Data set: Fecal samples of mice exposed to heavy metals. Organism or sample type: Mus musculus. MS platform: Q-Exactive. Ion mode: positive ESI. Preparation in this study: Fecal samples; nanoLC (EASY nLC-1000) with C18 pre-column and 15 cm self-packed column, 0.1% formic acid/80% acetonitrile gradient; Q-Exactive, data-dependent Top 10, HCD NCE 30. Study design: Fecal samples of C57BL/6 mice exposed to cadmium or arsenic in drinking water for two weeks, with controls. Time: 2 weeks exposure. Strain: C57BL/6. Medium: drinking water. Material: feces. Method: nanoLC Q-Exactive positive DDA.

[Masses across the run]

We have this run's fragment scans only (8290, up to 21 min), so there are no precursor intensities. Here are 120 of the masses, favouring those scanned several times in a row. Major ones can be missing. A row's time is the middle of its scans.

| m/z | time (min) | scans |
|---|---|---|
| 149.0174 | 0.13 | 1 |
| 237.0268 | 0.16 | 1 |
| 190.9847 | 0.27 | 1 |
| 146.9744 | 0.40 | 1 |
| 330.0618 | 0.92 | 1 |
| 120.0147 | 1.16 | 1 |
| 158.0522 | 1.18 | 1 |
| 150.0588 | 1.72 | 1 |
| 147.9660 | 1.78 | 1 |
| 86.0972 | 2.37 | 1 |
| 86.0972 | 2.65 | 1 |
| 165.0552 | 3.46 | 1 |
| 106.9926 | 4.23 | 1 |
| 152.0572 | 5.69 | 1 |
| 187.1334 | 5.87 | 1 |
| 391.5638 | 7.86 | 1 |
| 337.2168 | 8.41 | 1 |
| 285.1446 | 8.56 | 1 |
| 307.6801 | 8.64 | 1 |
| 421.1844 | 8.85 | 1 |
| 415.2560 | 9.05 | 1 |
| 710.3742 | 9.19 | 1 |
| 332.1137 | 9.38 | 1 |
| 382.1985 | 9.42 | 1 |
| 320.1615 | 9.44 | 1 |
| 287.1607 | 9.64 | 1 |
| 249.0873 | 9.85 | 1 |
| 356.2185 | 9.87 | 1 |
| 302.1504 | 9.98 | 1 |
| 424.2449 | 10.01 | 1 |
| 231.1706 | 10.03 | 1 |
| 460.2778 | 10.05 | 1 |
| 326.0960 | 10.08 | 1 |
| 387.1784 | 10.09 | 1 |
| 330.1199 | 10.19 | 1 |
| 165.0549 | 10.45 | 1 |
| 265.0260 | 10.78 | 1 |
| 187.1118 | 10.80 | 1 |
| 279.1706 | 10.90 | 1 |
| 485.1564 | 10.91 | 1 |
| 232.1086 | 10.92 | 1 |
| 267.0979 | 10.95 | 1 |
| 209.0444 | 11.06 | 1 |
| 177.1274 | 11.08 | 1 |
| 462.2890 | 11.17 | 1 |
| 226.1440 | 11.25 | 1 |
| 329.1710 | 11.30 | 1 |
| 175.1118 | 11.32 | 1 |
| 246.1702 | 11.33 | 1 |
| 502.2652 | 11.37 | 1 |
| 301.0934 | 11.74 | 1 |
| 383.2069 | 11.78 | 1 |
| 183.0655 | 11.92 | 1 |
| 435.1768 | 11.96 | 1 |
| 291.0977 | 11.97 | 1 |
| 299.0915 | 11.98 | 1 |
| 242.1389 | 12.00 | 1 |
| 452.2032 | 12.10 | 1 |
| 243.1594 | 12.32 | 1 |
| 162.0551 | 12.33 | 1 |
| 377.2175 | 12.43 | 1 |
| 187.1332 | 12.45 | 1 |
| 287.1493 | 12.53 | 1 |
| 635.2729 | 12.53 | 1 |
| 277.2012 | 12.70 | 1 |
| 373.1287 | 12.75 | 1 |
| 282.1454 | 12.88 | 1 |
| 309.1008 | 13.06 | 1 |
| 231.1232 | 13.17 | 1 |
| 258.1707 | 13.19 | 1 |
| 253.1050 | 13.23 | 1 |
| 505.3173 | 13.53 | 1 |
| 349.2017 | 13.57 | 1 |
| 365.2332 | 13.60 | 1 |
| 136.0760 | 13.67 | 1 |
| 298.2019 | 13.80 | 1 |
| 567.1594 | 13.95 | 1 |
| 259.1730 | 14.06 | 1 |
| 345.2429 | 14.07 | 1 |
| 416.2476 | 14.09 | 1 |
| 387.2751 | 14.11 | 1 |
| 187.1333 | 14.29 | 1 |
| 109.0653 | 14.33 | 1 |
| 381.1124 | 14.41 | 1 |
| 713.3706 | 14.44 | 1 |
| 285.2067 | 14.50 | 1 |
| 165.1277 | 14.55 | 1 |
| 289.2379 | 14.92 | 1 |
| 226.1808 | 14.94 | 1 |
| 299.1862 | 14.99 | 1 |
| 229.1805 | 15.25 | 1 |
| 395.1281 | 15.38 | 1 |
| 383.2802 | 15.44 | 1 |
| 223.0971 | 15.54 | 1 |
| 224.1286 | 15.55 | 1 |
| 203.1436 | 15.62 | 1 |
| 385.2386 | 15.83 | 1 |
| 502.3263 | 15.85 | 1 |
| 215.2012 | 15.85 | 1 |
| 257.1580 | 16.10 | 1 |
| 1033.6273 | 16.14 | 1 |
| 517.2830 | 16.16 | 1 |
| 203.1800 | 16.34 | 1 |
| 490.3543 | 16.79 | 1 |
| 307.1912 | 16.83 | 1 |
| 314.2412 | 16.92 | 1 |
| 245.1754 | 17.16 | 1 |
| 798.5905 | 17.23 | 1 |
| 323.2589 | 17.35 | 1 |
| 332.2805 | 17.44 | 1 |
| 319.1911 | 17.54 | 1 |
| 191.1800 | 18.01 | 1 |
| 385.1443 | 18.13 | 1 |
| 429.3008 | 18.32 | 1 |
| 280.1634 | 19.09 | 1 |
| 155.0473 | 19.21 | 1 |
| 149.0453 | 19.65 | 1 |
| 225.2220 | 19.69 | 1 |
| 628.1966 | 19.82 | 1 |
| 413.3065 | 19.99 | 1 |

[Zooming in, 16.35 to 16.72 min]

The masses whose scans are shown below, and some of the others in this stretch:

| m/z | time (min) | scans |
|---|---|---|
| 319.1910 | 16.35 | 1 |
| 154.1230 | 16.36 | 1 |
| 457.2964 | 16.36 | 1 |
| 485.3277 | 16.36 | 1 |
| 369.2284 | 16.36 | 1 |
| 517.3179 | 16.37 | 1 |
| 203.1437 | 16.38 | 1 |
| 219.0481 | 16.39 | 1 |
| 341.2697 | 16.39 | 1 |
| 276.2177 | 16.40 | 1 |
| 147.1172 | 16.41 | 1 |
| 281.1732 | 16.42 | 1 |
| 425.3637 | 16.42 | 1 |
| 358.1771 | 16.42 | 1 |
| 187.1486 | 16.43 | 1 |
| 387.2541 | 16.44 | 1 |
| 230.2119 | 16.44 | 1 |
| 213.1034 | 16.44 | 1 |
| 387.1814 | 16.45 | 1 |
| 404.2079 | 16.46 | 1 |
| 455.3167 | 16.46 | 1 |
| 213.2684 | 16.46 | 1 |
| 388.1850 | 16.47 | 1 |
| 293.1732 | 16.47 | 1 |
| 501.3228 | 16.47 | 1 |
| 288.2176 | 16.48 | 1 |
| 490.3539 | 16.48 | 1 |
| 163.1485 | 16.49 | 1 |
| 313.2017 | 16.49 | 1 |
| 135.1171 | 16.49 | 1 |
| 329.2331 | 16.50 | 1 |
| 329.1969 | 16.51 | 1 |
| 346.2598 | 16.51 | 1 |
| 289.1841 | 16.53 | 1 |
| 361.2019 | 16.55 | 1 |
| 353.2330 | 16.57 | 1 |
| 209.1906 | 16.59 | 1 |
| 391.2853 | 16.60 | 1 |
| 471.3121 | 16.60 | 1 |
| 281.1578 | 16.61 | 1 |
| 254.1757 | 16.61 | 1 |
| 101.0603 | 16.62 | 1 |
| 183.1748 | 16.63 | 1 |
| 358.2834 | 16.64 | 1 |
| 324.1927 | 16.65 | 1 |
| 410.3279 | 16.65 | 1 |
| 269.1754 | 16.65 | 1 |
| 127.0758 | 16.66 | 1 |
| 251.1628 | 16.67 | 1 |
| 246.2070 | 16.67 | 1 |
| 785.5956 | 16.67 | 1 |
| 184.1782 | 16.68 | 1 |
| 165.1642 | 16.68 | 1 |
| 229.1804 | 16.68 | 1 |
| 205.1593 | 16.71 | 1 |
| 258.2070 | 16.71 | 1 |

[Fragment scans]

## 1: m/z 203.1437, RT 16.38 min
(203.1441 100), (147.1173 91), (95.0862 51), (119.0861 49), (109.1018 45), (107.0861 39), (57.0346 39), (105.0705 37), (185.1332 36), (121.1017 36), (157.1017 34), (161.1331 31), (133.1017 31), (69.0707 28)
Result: The ion is C14H19O+. Confidence 1.00.
Peak formulas, by exact mass:
203.1441 precursor
185.1332 C14H17+
161.1331 C12H17+
157.1017 C12H13+
147.1173 C11H15+
133.1017 C10H13+
121.1017 C9H13+
119.0861 C9H11+
109.1018 C8H13+
107.0861 C8H11+
105.0705 C8H9+
95.0862 C7H11+
69.0707 C5H9+
57.0346 C3H5O+

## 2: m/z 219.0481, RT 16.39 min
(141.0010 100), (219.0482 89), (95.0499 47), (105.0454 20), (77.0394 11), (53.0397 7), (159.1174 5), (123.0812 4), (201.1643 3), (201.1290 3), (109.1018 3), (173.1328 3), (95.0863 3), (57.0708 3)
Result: Likely formula C12H10O2S ([M+H]+, ion C12H11O2S+). Confidence 0.98. Likely class: Benzene and substituted derivatives.
Peak formulas, by exact mass:
219.0482 precursor
141.0010 C6H5O2S+
95.0499 C6H7O+
77.0394 C6H5+
53.0397 C4H5+
Ranked candidates for C12H10O2S [M+H]+:
Diphenylsulfone, O=S(=O)(c1ccccc1)c1ccccc1: 44%
something else: 56%

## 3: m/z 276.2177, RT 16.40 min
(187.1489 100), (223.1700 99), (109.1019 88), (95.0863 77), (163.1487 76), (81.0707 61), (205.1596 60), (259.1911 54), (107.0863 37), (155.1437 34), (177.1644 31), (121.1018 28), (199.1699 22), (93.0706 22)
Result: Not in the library, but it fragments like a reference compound (NC(CCCCCC(=O)O)CCCCC(=O)O) offset by +30.0470 = +C2H6. So [M+H]+ of C14H29NO4. The scaffold is a hypothesis.
Peak formulas, by exact mass:
259.1911 C14H27O4+
223.1700 C14H23O2+
205.1596 C14H21O+
187.1489 C14H19+
177.1644 C13H21+
163.1487 C12H19+
121.1018 C9H13+
109.1019 C8H13+
107.0863 C8H11+
95.0863 C7H11+
93.0706 C7H9+
81.0707 C6H9+

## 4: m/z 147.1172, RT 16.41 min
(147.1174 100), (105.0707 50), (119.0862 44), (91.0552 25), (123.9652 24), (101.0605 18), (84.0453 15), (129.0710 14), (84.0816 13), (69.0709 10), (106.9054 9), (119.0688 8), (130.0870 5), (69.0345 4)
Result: Neutral losses: C2H4 to 119.0862, C3H6 to 105.0707, C4H8 to 91.0552, C6H6 to 69.0709. Small ions: 119.0862 C9H11+, 105.0707 C8H9+, 91.0552 C7H7+, 69.0709 C5H9+. Commonly read as 91.0552 (benzyl or tropylium), though other structures fit.

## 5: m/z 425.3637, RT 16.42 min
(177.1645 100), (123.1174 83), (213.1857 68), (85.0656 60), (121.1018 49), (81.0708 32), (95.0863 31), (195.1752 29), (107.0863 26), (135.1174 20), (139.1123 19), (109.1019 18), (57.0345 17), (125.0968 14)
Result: The ion is C26H49O4+. Confidence 1.00.
Peak formulas, by exact mass:
213.1857 C13H25O2+
195.1752 C13H23O+
177.1645 C13H21+
139.1123 C9H15O+
135.1174 C10H15+
125.0968 C8H13O+
123.1174 C9H15+
121.1018 C9H13+
109.1019 C8H13+
107.0863 C8H11+
95.0863 C7H11+
85.0656 C5H9O+
81.0708 C6H9+
57.0345 C3H5O+

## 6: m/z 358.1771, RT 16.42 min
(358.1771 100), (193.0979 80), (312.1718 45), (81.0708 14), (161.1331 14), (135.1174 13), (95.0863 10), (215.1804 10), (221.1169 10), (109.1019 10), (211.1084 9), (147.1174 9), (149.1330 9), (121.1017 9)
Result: C19H24N3O4+ fits the precursor's mass; [M+H]+ of C19H23N3O4. Structure not assigned.
Peak formulas, by exact mass:
358.1771 precursor
312.1718 C18H22N3O2+
221.1169 C11H15N3O2+•
215.1804 C16H23+
211.1084 C10H15N2O3+
193.0979 C10H13N2O2+
161.1331 C12H17+
149.1330 C11H17+
147.1174 C11H15+
135.1174 C10H15+
121.1017 C9H13+
109.1019 C8H13+
95.0863 C7H11+
81.0708 C6H9+

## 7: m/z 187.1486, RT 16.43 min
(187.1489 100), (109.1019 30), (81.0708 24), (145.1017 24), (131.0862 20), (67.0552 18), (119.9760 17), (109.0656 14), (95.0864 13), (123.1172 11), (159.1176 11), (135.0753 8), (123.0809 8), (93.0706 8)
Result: The ion is C14H19+. Confidence 0.98.
Peak formulas, by exact mass:
187.1489 precursor
159.1176 C12H15+
145.1017 C11H13+
131.0862 C10H11+
123.1172 C9H15+
109.1019 C8H13+
95.0864 C7H11+
93.0706 C7H9+
81.0708 C6H9+
67.0552 C5H7+

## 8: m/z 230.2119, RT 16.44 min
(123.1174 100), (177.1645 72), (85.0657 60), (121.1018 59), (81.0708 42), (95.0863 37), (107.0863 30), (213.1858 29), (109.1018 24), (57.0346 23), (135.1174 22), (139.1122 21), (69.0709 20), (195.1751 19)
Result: The ion is C13H28NO2+. Confidence 1.00.
Peak formulas, by exact mass:
213.1858 C13H25O2+
195.1751 C13H23O+
177.1645 C13H21+
135.1174 C10H15+
123.1174 C9H15+
121.1018 C9H13+
109.1018 C8H13+
107.0863 C8H11+
95.0863 C7H11+
85.0657 C5H9O+
81.0708 C6H9+
69.0709 C5H9+
57.0346 C3H5O+

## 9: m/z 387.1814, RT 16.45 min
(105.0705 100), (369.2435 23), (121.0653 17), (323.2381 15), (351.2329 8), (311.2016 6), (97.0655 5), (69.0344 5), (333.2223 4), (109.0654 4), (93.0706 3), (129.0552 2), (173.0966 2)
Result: [M+H]+ of C22H26O6; a weak lead is Cc1ccc(C2OC3COC(c4ccc(C)cc4)OC3C(C(O)CO)O2)cc1 or something close to it. Confidence 0.51.
Peak formulas, by exact mass:
121.0653 C8H9O+
105.0705 C8H9+
97.0655 C6H9O+
69.0344 C4H5O+
Ranked candidates for C22H26O6 [M+H]+:
Cc1ccc(C2OC3COC(c4ccc(C)cc4)OC3C(C(O)CO)O2)cc1: 38%
Cc1ccc(C2OCC(C(O)C(O)C3COC(c4ccc(C)cc4)O3)O2)cc1: 4%
Cc1ccc(C2OCC(C3OC(c4ccc(C)cc4)OC3C(O)CO)O2)cc1: 4%
something else: 54%

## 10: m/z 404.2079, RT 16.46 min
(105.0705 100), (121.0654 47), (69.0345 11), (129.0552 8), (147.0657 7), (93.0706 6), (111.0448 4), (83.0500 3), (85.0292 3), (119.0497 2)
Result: Elutes with scan 9, and together they fit one molecule, C22H26O6, as [M+H]+ there and [M+NH4]+ here. The ion is then C22H30NO6+.
Peak formulas, by exact mass:
147.0657 C6H11O4+
129.0552 C6H9O3+
121.0654 C8H9O+
111.0448 C6H7O2+
105.0705 C8H9+
93.0706 C7H9+
69.0345 C4H5O+
Ranked candidates for C22H26O6 [M+NH4]+:
Cc1ccc(C2OC3COC(c4ccc(C)cc4)OC3C(C(O)CO)O2)cc1: 47%
Cc1ccc(C2OCC(C(O)C(O)C3COC(c4ccc(C)cc4)O3)O2)cc1: 9%
Cc1ccccc1C1OC2COC(c3ccccc3C)OC2C(C(O)CO)O1: 4%
Cc1ccc(C2OCC(C3OC(c4ccc(C)cc4)OC3C(O)CO)O2)cc1: 3%
something else: 37%

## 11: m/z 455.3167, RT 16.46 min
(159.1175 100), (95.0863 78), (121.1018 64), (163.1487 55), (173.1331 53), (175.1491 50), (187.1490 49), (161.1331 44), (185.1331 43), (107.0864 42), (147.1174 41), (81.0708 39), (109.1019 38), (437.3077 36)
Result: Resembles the [M+H-H2O]+ spectrum of Asiatic Acid (CC1CCC2(C(=O)O)CCC3(C)C(=CCC4C5(C)CC(O)C(O)C(C)(CO)C5CCC43C)C2C1C, m/z 471.3469); the precursor differs by -CH4. That gives C29H43O4+. The scaffold is a hypothesis.
Peak formulas, by exact mass:
437.3077 C29H41O3+
187.1490 C14H19+
185.1331 C14H17+
175.1491 C13H19+
173.1331 C13H17+
163.1487 C12H19+
161.1331 C12H17+
159.1175 C12H15+
147.1174 C11H15+
121.1018 C9H13+
109.1019 C8H13+
107.0864 C8H11+
95.0863 C7H11+
81.0708 C6H9+

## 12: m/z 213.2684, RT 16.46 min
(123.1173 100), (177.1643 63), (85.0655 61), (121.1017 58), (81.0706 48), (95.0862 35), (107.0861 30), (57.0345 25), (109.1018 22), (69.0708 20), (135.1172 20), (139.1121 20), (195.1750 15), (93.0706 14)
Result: No annotation.

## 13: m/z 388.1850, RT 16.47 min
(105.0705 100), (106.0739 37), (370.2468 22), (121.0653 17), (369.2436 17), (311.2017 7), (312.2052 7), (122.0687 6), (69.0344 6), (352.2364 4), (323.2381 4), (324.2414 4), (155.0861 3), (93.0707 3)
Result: Likely formula C22H26O6 ([M+H]+, ion C22H27O6+). The selected precursor is its M+1 isotope peak. Confidence 0.70.

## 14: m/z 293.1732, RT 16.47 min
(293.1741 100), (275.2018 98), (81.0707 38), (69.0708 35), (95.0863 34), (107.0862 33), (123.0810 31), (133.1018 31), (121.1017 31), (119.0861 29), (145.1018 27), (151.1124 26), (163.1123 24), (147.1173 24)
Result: Likely formula C15H26O4 ([M+Na]+, ion C15H26NaO4+). Confidence 0.74.
Peak formulas, by exact mass:
293.1741 precursor
163.1123 C11H15O+
151.1124 C10H15O+
147.1173 C11H15+
145.1018 C11H13+
133.1018 C10H13+
123.0810 C8H11O+
121.1017 C9H13+
119.0861 C9H11+
107.0862 C8H11+
95.0863 C7H11+
81.0707 C6H9+
69.0708 C5H9+

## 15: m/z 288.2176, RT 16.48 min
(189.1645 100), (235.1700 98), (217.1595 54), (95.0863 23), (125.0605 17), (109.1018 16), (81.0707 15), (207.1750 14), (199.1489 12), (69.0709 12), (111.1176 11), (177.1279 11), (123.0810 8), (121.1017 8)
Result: Appears at about the same time as scan 14, and the two masses fit one molecule, C15H26O4, as [M+Na]+ there and [M+NH4]+ here. That would make the ion C15H30NO4+.
Peak formulas, by exact mass:
235.1700 C15H23O2+
217.1595 C15H21O+
207.1750 C14H23O+
199.1489 C15H19+
189.1645 C14H21+
177.1279 C12H17O+
125.0605 C7H9O2+
123.0810 C8H11O+
121.1017 C9H13+
111.1176 C8H15+
109.1018 C8H13+
95.0863 C7H11+
81.0707 C6H9+
69.0709 C5H9+

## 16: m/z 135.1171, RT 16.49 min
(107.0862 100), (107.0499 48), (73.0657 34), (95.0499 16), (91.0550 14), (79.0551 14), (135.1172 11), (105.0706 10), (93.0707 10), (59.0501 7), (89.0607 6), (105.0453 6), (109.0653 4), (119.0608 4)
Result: The ion is C10H15+. Confidence 1.00.
Peak formulas, by exact mass:
135.1172 precursor
107.0862 C8H11+
105.0706 C8H9+
93.0707 C7H9+
91.0550 C7H7+
79.0551 C6H7+

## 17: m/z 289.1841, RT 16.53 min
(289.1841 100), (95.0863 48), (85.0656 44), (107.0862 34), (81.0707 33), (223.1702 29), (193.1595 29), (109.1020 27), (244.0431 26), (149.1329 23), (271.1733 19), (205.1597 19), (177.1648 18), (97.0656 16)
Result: Neutral losses: H2O to 271.1733. Tentative formulas, best first: C15H29O3S+, score 0.74. Under C15H29O3S+: assigned ions: 271.1733 C15H27O2S+, 223.1702 C14H23O2+, 205.1597 C14H21O+, 193.1595 C13H21O+, 177.1648 C13H21+, 149.1329 C11H17+, 109.1020 C8H13+, 107.0862 C8H11+, 97.0656 C6H9O+, 95.0863 C7H11+, 85.0656 C5H9O+, 81.0707 C6H9+.

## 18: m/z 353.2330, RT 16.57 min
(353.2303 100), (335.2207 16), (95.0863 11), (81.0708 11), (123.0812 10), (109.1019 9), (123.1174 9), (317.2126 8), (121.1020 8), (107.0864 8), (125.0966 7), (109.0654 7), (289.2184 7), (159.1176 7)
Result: Neutral losses: 2 H2O to 317.2126, CH2O2 + H2O to 289.2184. Small ions: 159.1176 C12H15+, 123.1174 C9H15+, 123.0812 C8H11O+, 121.1020 C9H13+, 109.1019 C8H13+, 109.0654 C7H9O+, 107.0864 C8H11+, 95.0863 C7H11+, 81.0708 C6H9+.

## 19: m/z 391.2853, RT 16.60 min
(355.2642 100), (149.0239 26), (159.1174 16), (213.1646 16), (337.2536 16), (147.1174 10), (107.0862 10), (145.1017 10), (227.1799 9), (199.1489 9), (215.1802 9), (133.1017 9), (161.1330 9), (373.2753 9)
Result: Neutral formula C24H40O5 ([M+H-H2O]+); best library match cholic acid, SMILES C1C(O)C2C(CC(O)C3(C)C(C(C)CCC(=O)O)CCC23)C2(C)CCC(O)CC12. Ambiguous: 1,3,12-Trihydroxycholan-24-oic acid (CC(CCC(=O)O)C1CCC2C3CCC4CC(O)CC(O)C4(C)C3CC(O)C12C) fits too.
Peak formulas, by exact mass:
373.2753 C24H37O3+
355.2642 C24H35O2+
337.2536 C24H33O+
227.1799 C17H23+
215.1802 C16H23+
213.1646 C16H21+
199.1489 C15H19+
161.1330 C12H17+
159.1174 C12H15+
149.0239 C8H5O3+
147.1174 C11H15+
145.1017 C11H13+
133.1017 C10H13+
107.0862 C8H11+

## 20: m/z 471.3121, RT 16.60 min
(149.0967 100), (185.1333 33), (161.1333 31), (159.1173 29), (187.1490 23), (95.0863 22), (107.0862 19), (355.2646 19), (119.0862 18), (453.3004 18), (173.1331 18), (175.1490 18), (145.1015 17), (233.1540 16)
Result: The ion is C29H43O5+. Confidence 0.98.
Peak formulas, by exact mass:
453.3004 C29H41O4+
355.2646 C24H35O2+
233.1540 C15H21O2+
187.1490 C14H19+
185.1333 C14H17+
175.1490 C13H19+
173.1331 C13H17+
161.1333 C12H17+
159.1173 C12H15+
149.0967 C10H13O+
145.1015 C11H13+
119.0862 C9H11+
107.0862 C8H11+
95.0863 C7H11+

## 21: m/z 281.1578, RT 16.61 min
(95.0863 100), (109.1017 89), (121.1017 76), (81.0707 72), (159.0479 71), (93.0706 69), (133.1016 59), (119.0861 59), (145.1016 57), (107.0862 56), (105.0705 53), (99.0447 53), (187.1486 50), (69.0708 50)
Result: Tentative formulas, best first: C16H25O2S+, score 0.88. Under C16H25O2S+: peaks explained: 187.1486 C14H19+, 159.0479 C7H11O2S+, 145.1016 C11H13+, 133.1016 C10H13+, 121.1017 C9H13+, 119.0861 C9H11+, 109.1017 C8H13+, 107.0862 C8H11+, 105.0705 C8H9+, 99.0447 C5H7O2+, 95.0863 C7H11+, 93.0706 C7H9+, 81.0707 C6H9+, 69.0708 C5H9+.

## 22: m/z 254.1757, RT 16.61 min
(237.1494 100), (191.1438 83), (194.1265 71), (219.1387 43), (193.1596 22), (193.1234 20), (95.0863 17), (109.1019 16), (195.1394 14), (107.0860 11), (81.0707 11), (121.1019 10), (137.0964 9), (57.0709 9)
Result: Likely formula C14H20O3 ([M+NH4]+, ion C14H24NO3+). Confidence 0.97.
Peak formulas, by exact mass:
237.1494 C14H21O3+
219.1387 C14H19O2+
195.1394 C12H19O2+
193.1596 C13H21O+
193.1234 C12H17O2+
191.1438 C13H19O+
137.0964 C9H13O+
121.1019 C9H13+
109.1019 C8H13+
107.0860 C8H11+
95.0863 C7H11+
81.0707 C6H9+
57.0709 C4H9+

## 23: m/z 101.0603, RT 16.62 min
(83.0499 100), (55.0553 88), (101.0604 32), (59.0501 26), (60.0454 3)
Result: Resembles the [M+H]+ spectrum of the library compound (Cc1cc(O)c(C)o1, m/z 113.0597); the precursor differs by -C. So [M+H]+ of C5H8O2. The scaffold is a hypothesis.
Peak formulas, by exact mass:
101.0604 precursor
83.0499 C5H7O+
59.0501 C3H7O+
55.0553 C4H7+

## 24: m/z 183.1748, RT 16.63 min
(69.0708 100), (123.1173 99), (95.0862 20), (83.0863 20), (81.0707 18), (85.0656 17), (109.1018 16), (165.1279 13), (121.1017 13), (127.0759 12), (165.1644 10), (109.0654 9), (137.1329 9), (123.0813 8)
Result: The ion is C12H23O+. Confidence 1.00.
Peak formulas, by exact mass:
165.1644 C12H21+
137.1329 C10H17+
123.1173 C9H15+
121.1017 C9H13+
109.1018 C8H13+
95.0862 C7H11+
85.0656 C5H9O+
83.0863 C6H11+
81.0707 C6H9+
69.0708 C5H9+

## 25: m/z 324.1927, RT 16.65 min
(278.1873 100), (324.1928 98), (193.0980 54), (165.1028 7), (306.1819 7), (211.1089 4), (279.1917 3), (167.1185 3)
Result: Likely formula C16H25N3O4 ([M+H]+, ion C16H26N3O4+). Confidence 0.98. Likely class: Carboxylic acids and derivatives.
Peak formulas, by exact mass:
324.1928 precursor
306.1819 C16H24N3O3+
278.1873 C15H24N3O2+
211.1089 C10H15N2O3+
193.0980 C10H13N2O2+
165.1028 C9H13N2O+

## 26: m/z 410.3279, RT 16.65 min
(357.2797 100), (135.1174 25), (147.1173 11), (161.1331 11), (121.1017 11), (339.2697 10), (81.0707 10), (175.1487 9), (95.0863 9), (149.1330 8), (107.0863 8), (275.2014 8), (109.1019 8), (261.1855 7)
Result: [M+NH4]+ of C24H40O4; probably Deoxycholic acid, CC(CCC(=O)O)C1CCC2C3CCC4CC(O)CCC4(C)C3CC(O)C12C or a near isomer. Confidence 0.84. Likely class: Steroids and steroid derivatives.
Peak formulas, by exact mass:
357.2797 C24H37O2+
339.2697 C24H35O+
175.1487 C13H19+
161.1331 C12H17+
149.1330 C11H17+
147.1173 C11H15+
135.1174 C10H15+
121.1017 C9H13+
109.1019 C8H13+
107.0863 C8H11+
95.0863 C7H11+
81.0707 C6H9+
Ranked candidates for C24H40O4 [M+NH4]+:
Deoxycholic acid, CC(CCC(=O)O)C1CCC2C3CCC4CC(O)CCC4(C)C3CC(O)C12C: 41%
Hyodeoxycholic acid, CC(CCC(=O)O)C1CCC2C3CC(O)C4CC(O)CCC4(C)C3CCC12C: 8%
ChenoDeoxyCholic acid, CC(CCC(=O)O)C1CCC2C3C(O)CC4CC(O)CCC4(C)C3CCC12C: 8%
CC(CCC(=O)O)C1CCC2C3CCC4CC(O)CCC4(C)C3C(O)CC12C: 4%
11beta,12beta-Dihydroxy-5beta-cholan-24-oic Acid, CC(CCC(=O)O)C1CCC2C3CCC4CCCCC4(C)C3C(O)C(O)C12C: 4%
something else: 35%

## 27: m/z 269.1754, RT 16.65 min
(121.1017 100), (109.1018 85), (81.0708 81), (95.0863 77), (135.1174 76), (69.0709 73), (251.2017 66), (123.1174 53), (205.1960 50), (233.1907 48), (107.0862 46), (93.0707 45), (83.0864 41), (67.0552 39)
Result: Likely formula C15H24O4 ([M+H]+, ion C15H25O4+). Confidence 0.72.
Peak formulas, by exact mass:
135.1174 C10H15+
123.1174 C9H15+
121.1017 C9H13+
109.1018 C8H13+
107.0862 C8H11+
95.0863 C7H11+
93.0707 C7H9+
83.0864 C6H11+
81.0708 C6H9+
69.0709 C5H9+
67.0552 C5H7+

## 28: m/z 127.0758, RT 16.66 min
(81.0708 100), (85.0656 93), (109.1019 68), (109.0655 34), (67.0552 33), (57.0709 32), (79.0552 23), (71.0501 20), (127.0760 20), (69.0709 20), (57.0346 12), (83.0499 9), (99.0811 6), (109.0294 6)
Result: The ion is C7H11O2+. Confidence 1.00.
Peak formulas, by exact mass:
127.0760 precursor
109.0655 C7H9O+
99.0811 C6H11O+
85.0656 C5H9O+
83.0499 C5H7O+
81.0708 C6H9+
79.0552 C6H7+
71.0501 C4H7O+
69.0709 C5H9+
67.0552 C5H7+
57.0709 C4H9+
57.0346 C3H5O+

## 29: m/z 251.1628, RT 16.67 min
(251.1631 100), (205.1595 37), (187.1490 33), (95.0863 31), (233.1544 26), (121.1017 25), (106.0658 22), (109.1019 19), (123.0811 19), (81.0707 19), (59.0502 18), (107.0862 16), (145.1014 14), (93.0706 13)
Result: Likely formula C13H24O3 ([M+Na]+, ion C13H24NaO3+). This ion alone may not settle the call. Confidence 0.83.
Peak formulas, by exact mass:
251.1631 precursor
145.1014 C11H13+
123.0811 C8H11O+
121.1017 C9H13+
109.1019 C8H13+
107.0862 C8H11+
95.0863 C7H11+
93.0706 C7H9+
81.0707 C6H9+
59.0502 C3H7O+

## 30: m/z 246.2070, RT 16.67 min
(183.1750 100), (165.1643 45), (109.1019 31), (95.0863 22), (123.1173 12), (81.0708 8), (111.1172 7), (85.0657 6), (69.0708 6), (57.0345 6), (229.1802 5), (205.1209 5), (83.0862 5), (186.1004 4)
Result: The ion is C13H28NO3+. Confidence 1.00.
Peak formulas, by exact mass:
229.1802 C13H25O3+
183.1750 C12H23O+
165.1643 C12H21+
123.1173 C9H15+
111.1172 C8H15+
109.1019 C8H13+
95.0863 C7H11+
85.0657 C5H9O+
83.0862 C6H11+
81.0708 C6H9+
69.0708 C5H9+
57.0345 C3H5O+

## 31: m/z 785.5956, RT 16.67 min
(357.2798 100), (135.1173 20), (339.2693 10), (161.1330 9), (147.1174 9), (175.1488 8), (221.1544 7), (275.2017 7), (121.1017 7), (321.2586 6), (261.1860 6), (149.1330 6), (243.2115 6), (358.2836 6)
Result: Appears at about the same time as scan 26, and the two masses fit one molecule, C24H40O4, as [M+NH4]+ there and [2M+H]+ here. That would make the ion C48H81O8+.
Peak formulas, by exact mass:
357.2798 C24H37O2+
339.2693 C24H35O+
321.2586 C24H33+
275.2017 C18H27O2+
261.1860 C17H25O2+
243.2115 C18H27+
221.1544 C14H21O2+
175.1488 C13H19+
161.1330 C12H17+
149.1330 C11H17+
147.1174 C11H15+
135.1173 C10H15+
121.1017 C9H13+

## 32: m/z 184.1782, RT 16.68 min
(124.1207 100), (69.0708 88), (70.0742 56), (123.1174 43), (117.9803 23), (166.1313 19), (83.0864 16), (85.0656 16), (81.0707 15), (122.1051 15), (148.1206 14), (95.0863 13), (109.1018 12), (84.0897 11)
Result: The ion is C12H23O+. The selected precursor is its M+1 isotope peak.

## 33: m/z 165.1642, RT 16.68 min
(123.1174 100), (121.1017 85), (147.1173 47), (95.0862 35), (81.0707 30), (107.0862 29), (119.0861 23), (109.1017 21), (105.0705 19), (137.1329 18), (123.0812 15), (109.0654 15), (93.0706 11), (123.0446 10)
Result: The ion is C12H21+. Confidence 1.00.
Peak formulas, by exact mass:
137.1329 C10H17+
123.1174 C9H15+
121.1017 C9H13+
109.1017 C8H13+
107.0862 C8H11+
95.0862 C7H11+
93.0706 C7H9+
81.0707 C6H9+

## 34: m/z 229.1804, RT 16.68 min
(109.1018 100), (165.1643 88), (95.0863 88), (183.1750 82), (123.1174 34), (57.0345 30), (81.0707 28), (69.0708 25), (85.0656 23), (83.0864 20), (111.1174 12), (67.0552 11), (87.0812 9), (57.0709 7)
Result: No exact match. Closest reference: Dodecanedioic acid, O=C(O)CCCCCCCCCCC(=O)O ([M+H-H2O]+ 213.1485), shifted by +16.0313 (+CH4). Ion formula C13H25O3+. The formula is firmer than the structure.
Peak formulas, by exact mass:
183.1750 C12H23O+
165.1643 C12H21+
123.1174 C9H15+
111.1174 C8H15+
109.1018 C8H13+
95.0863 C7H11+
87.0812 C5H11O+
85.0656 C5H9O+
83.0864 C6H11+
81.0707 C6H9+
69.0708 C5H9+
67.0552 C5H7+
57.0709 C4H9+
57.0345 C3H5O+

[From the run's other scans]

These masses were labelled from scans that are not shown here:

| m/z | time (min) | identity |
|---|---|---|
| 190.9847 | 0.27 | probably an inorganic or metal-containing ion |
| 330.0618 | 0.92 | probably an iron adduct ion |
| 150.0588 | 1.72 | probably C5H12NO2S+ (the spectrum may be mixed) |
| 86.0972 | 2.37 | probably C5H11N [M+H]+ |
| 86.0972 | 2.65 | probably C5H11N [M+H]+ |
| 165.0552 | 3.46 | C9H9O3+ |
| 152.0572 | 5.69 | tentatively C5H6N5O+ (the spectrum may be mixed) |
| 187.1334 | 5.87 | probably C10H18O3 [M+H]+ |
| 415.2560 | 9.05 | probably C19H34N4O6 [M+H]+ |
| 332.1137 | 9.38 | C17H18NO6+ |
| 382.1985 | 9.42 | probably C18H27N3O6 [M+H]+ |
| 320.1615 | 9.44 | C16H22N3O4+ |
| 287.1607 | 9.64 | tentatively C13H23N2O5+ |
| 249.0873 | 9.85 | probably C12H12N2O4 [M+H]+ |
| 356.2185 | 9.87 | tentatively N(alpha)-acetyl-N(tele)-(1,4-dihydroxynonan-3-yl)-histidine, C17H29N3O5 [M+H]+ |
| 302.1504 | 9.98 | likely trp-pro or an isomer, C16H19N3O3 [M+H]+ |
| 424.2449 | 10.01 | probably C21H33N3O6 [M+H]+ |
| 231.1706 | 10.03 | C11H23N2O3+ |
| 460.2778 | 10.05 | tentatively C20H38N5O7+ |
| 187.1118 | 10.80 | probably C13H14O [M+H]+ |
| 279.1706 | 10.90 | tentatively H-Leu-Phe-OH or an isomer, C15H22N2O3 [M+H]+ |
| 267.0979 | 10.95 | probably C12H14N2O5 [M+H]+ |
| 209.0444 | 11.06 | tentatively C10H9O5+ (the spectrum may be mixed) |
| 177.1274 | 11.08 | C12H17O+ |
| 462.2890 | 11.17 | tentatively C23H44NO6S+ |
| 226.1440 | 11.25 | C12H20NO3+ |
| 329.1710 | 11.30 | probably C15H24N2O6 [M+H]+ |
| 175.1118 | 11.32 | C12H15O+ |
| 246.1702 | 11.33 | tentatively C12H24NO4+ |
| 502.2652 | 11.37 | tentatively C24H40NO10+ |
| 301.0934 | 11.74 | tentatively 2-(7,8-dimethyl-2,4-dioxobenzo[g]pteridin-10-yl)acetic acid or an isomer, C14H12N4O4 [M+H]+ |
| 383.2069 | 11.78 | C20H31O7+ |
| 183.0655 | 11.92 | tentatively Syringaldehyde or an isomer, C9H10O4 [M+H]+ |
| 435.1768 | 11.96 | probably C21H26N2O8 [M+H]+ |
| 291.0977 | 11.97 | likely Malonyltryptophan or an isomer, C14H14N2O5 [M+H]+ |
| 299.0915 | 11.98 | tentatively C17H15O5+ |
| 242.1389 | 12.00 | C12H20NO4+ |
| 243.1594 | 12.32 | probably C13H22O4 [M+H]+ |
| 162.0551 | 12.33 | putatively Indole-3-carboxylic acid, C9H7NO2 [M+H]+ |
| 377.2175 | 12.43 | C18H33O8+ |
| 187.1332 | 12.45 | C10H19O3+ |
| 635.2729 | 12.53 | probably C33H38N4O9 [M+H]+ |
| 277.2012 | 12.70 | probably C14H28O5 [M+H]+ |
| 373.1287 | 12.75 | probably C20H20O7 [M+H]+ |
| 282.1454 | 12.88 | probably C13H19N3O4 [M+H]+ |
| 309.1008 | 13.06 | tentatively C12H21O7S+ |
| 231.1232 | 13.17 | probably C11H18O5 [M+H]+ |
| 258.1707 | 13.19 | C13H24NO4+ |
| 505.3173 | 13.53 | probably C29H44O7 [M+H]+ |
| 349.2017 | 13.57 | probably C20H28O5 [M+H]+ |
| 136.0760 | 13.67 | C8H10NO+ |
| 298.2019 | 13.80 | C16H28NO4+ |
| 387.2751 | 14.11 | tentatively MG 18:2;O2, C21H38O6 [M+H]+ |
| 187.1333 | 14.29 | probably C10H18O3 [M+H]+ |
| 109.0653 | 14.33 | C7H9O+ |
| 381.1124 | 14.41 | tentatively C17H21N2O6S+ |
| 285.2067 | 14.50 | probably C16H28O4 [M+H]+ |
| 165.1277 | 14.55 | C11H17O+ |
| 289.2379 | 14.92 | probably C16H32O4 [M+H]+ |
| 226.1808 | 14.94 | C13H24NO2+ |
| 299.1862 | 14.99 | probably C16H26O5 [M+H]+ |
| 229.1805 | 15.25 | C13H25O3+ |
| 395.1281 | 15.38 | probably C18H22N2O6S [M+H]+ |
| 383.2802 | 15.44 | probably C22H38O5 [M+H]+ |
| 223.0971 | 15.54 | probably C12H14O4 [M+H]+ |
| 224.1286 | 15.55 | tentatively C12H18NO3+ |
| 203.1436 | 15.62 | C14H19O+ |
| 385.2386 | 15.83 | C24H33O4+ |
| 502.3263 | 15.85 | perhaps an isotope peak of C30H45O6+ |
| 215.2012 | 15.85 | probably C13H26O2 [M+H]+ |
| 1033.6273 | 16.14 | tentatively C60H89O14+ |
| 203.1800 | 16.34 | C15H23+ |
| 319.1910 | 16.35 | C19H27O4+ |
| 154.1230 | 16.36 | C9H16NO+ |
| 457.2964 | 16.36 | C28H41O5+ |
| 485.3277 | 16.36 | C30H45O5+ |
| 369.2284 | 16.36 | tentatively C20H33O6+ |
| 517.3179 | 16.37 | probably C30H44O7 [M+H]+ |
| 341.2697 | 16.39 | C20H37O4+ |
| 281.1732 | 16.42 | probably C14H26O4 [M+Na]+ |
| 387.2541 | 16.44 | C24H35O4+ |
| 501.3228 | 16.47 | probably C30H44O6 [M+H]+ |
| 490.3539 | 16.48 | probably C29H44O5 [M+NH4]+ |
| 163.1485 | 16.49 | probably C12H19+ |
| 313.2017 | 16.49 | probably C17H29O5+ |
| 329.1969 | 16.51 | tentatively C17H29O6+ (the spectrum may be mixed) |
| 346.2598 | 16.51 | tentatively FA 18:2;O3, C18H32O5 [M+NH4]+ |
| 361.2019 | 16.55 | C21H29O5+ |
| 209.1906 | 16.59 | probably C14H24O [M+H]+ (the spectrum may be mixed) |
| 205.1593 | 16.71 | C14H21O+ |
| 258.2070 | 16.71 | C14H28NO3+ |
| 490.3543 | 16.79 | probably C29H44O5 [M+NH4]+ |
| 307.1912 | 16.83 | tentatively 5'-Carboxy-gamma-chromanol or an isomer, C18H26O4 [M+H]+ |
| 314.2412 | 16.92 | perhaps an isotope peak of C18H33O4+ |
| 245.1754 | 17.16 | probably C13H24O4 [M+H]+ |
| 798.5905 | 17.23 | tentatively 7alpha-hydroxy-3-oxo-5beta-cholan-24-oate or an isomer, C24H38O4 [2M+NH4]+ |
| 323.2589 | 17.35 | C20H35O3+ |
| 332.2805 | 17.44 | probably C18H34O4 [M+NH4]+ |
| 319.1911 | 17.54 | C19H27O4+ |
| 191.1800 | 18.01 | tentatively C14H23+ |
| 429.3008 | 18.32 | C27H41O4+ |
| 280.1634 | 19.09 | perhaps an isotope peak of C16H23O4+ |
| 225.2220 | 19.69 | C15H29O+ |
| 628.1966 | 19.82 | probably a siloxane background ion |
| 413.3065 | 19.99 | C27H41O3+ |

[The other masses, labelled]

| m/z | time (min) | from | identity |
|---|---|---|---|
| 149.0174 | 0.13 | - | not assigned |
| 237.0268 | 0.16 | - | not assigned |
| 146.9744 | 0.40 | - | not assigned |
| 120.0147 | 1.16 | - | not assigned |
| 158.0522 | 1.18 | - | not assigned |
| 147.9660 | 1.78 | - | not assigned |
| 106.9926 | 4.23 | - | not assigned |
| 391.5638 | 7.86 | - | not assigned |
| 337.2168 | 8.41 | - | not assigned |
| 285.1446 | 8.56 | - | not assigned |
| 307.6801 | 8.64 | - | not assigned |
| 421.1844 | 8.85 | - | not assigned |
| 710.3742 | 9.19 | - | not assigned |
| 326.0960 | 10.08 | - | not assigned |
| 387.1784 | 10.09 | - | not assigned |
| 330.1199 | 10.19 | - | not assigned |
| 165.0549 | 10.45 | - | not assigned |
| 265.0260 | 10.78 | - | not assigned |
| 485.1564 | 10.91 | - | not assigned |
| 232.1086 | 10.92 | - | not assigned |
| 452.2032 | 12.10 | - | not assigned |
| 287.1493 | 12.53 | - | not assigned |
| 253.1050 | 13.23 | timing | probably [M+Na]+ of the molecule that gives 231.1232 (C11H18O5) |
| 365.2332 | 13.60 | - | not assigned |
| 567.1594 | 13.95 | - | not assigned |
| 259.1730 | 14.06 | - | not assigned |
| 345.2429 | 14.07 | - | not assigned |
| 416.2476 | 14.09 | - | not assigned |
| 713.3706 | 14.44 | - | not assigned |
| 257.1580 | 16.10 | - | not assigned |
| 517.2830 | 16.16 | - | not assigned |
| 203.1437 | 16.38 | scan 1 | C14H19O+ |
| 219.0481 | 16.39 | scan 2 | probably C12H10O2S [M+H]+ |
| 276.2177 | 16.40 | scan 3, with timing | probably [M+NH4]+ of the molecule that gives 281.1732 (C14H26O4) |
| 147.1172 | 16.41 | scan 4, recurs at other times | not assigned (perhaps background, or a peak's tail) |
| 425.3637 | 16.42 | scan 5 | C26H49O4+ |
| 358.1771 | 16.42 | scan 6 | probably C19H23N3O4 [M+H]+ |
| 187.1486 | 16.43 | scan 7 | C14H19+ |
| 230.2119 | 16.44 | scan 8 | C13H28NO2+ |
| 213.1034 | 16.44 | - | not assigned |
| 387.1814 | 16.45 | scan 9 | tentatively Cc1ccc(C2OC3COC(c4ccc(C)cc4)OC3C(C(O)CO)O2)cc1 or an isomer, C22H26O6 [M+H]+ |
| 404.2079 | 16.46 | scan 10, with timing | probably [M+NH4]+ of the molecule that gives 387.1814 (C22H26O6) |
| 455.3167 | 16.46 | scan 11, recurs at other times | C29H43O4+ (perhaps background, or a peak's tail) |
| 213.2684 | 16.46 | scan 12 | not assigned |
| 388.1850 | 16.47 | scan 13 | perhaps an isotope peak of C22H27O6+ |
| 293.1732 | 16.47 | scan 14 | probably C15H26O4 [M+Na]+ |
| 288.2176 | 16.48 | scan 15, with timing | probably [M+NH4]+ of the molecule that gives 293.1732 (C15H26O4) |
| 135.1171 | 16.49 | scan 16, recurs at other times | C10H15+ (perhaps background, or a peak's tail) |
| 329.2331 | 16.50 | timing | probably [M+H]+ of the molecule that gives 346.2598 (tentatively FA 18:2;O3) |
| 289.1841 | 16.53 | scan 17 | not assigned |
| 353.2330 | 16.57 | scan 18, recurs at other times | not assigned (perhaps background, or a peak's tail) |
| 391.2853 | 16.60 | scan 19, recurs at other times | putatively cholic acid or an isomer, C24H40O5 [M+H-H2O]+ (perhaps background, or a peak's tail) |
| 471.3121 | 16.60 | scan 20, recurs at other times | C29H43O5+ (perhaps background, or a peak's tail) |
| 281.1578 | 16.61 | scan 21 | not assigned |
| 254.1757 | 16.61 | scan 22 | probably C14H20O3 [M+NH4]+ |
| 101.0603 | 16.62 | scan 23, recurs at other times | probably C5H8O2 [M+H]+ (perhaps background, or a peak's tail) |
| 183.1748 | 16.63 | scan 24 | C12H23O+ |
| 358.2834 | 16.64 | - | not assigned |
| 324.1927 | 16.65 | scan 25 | probably C16H25N3O4 [M+H]+ |
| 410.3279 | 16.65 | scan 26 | likely Deoxycholic acid or an isomer, C24H40O4 [M+NH4]+ |
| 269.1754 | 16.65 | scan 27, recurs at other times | probably C15H24O4 [M+H]+ (perhaps background, or a peak's tail) |
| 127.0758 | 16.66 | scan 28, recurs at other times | C7H11O2+ (perhaps background, or a peak's tail) |
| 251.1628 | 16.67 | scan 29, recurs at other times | probably C13H24O3 [M+Na]+ (perhaps background, or a peak's tail) |
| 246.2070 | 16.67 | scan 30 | C13H28NO3+ |
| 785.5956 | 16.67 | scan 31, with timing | probably [2M+H]+ of the molecule that gives 410.3279 (likely Deoxycholic acid or an isomer) |
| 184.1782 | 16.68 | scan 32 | perhaps an isotope peak of C12H23O+ |
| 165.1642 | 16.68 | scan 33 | C12H21+ |
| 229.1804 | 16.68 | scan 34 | C13H25O3+ |
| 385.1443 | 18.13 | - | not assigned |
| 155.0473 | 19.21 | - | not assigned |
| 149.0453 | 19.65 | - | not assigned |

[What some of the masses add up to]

- At 13.17 min, 2 masses probably come from one molecule, C11H18O5: 231.1232 [M+H]+ and 253.1050 [M+Na]+.
- At 16.42 min, 2 masses probably come from one molecule, C14H26O4: 281.1732 [M+Na]+ and 276.2177 [M+NH4]+.
- At 16.45 min, 2 masses probably come from one molecule, tentatively Cc1ccc(C2OC3COC(c4ccc(C)cc4)OC3C(C(O)CO)O2)cc1 or an isomer (C22H26O6): 387.1814 [M+H]+ and 404.2079 [M+NH4]+.
- At 16.47 min, 2 masses probably come from one molecule, C15H26O4: 293.1732 [M+Na]+ and 288.2176 [M+NH4]+.
- At 16.51 min, 2 masses probably come from one molecule, tentatively FA 18:2;O3 (C18H32O5): 346.2598 [M+NH4]+ and 329.2331 [M+H]+.
- At 16.65 min, 2 masses probably come from one molecule, likely Deoxycholic acid or an isomer (C24H40O4): 410.3279 [M+NH4]+ and 785.5956 [2M+H]+.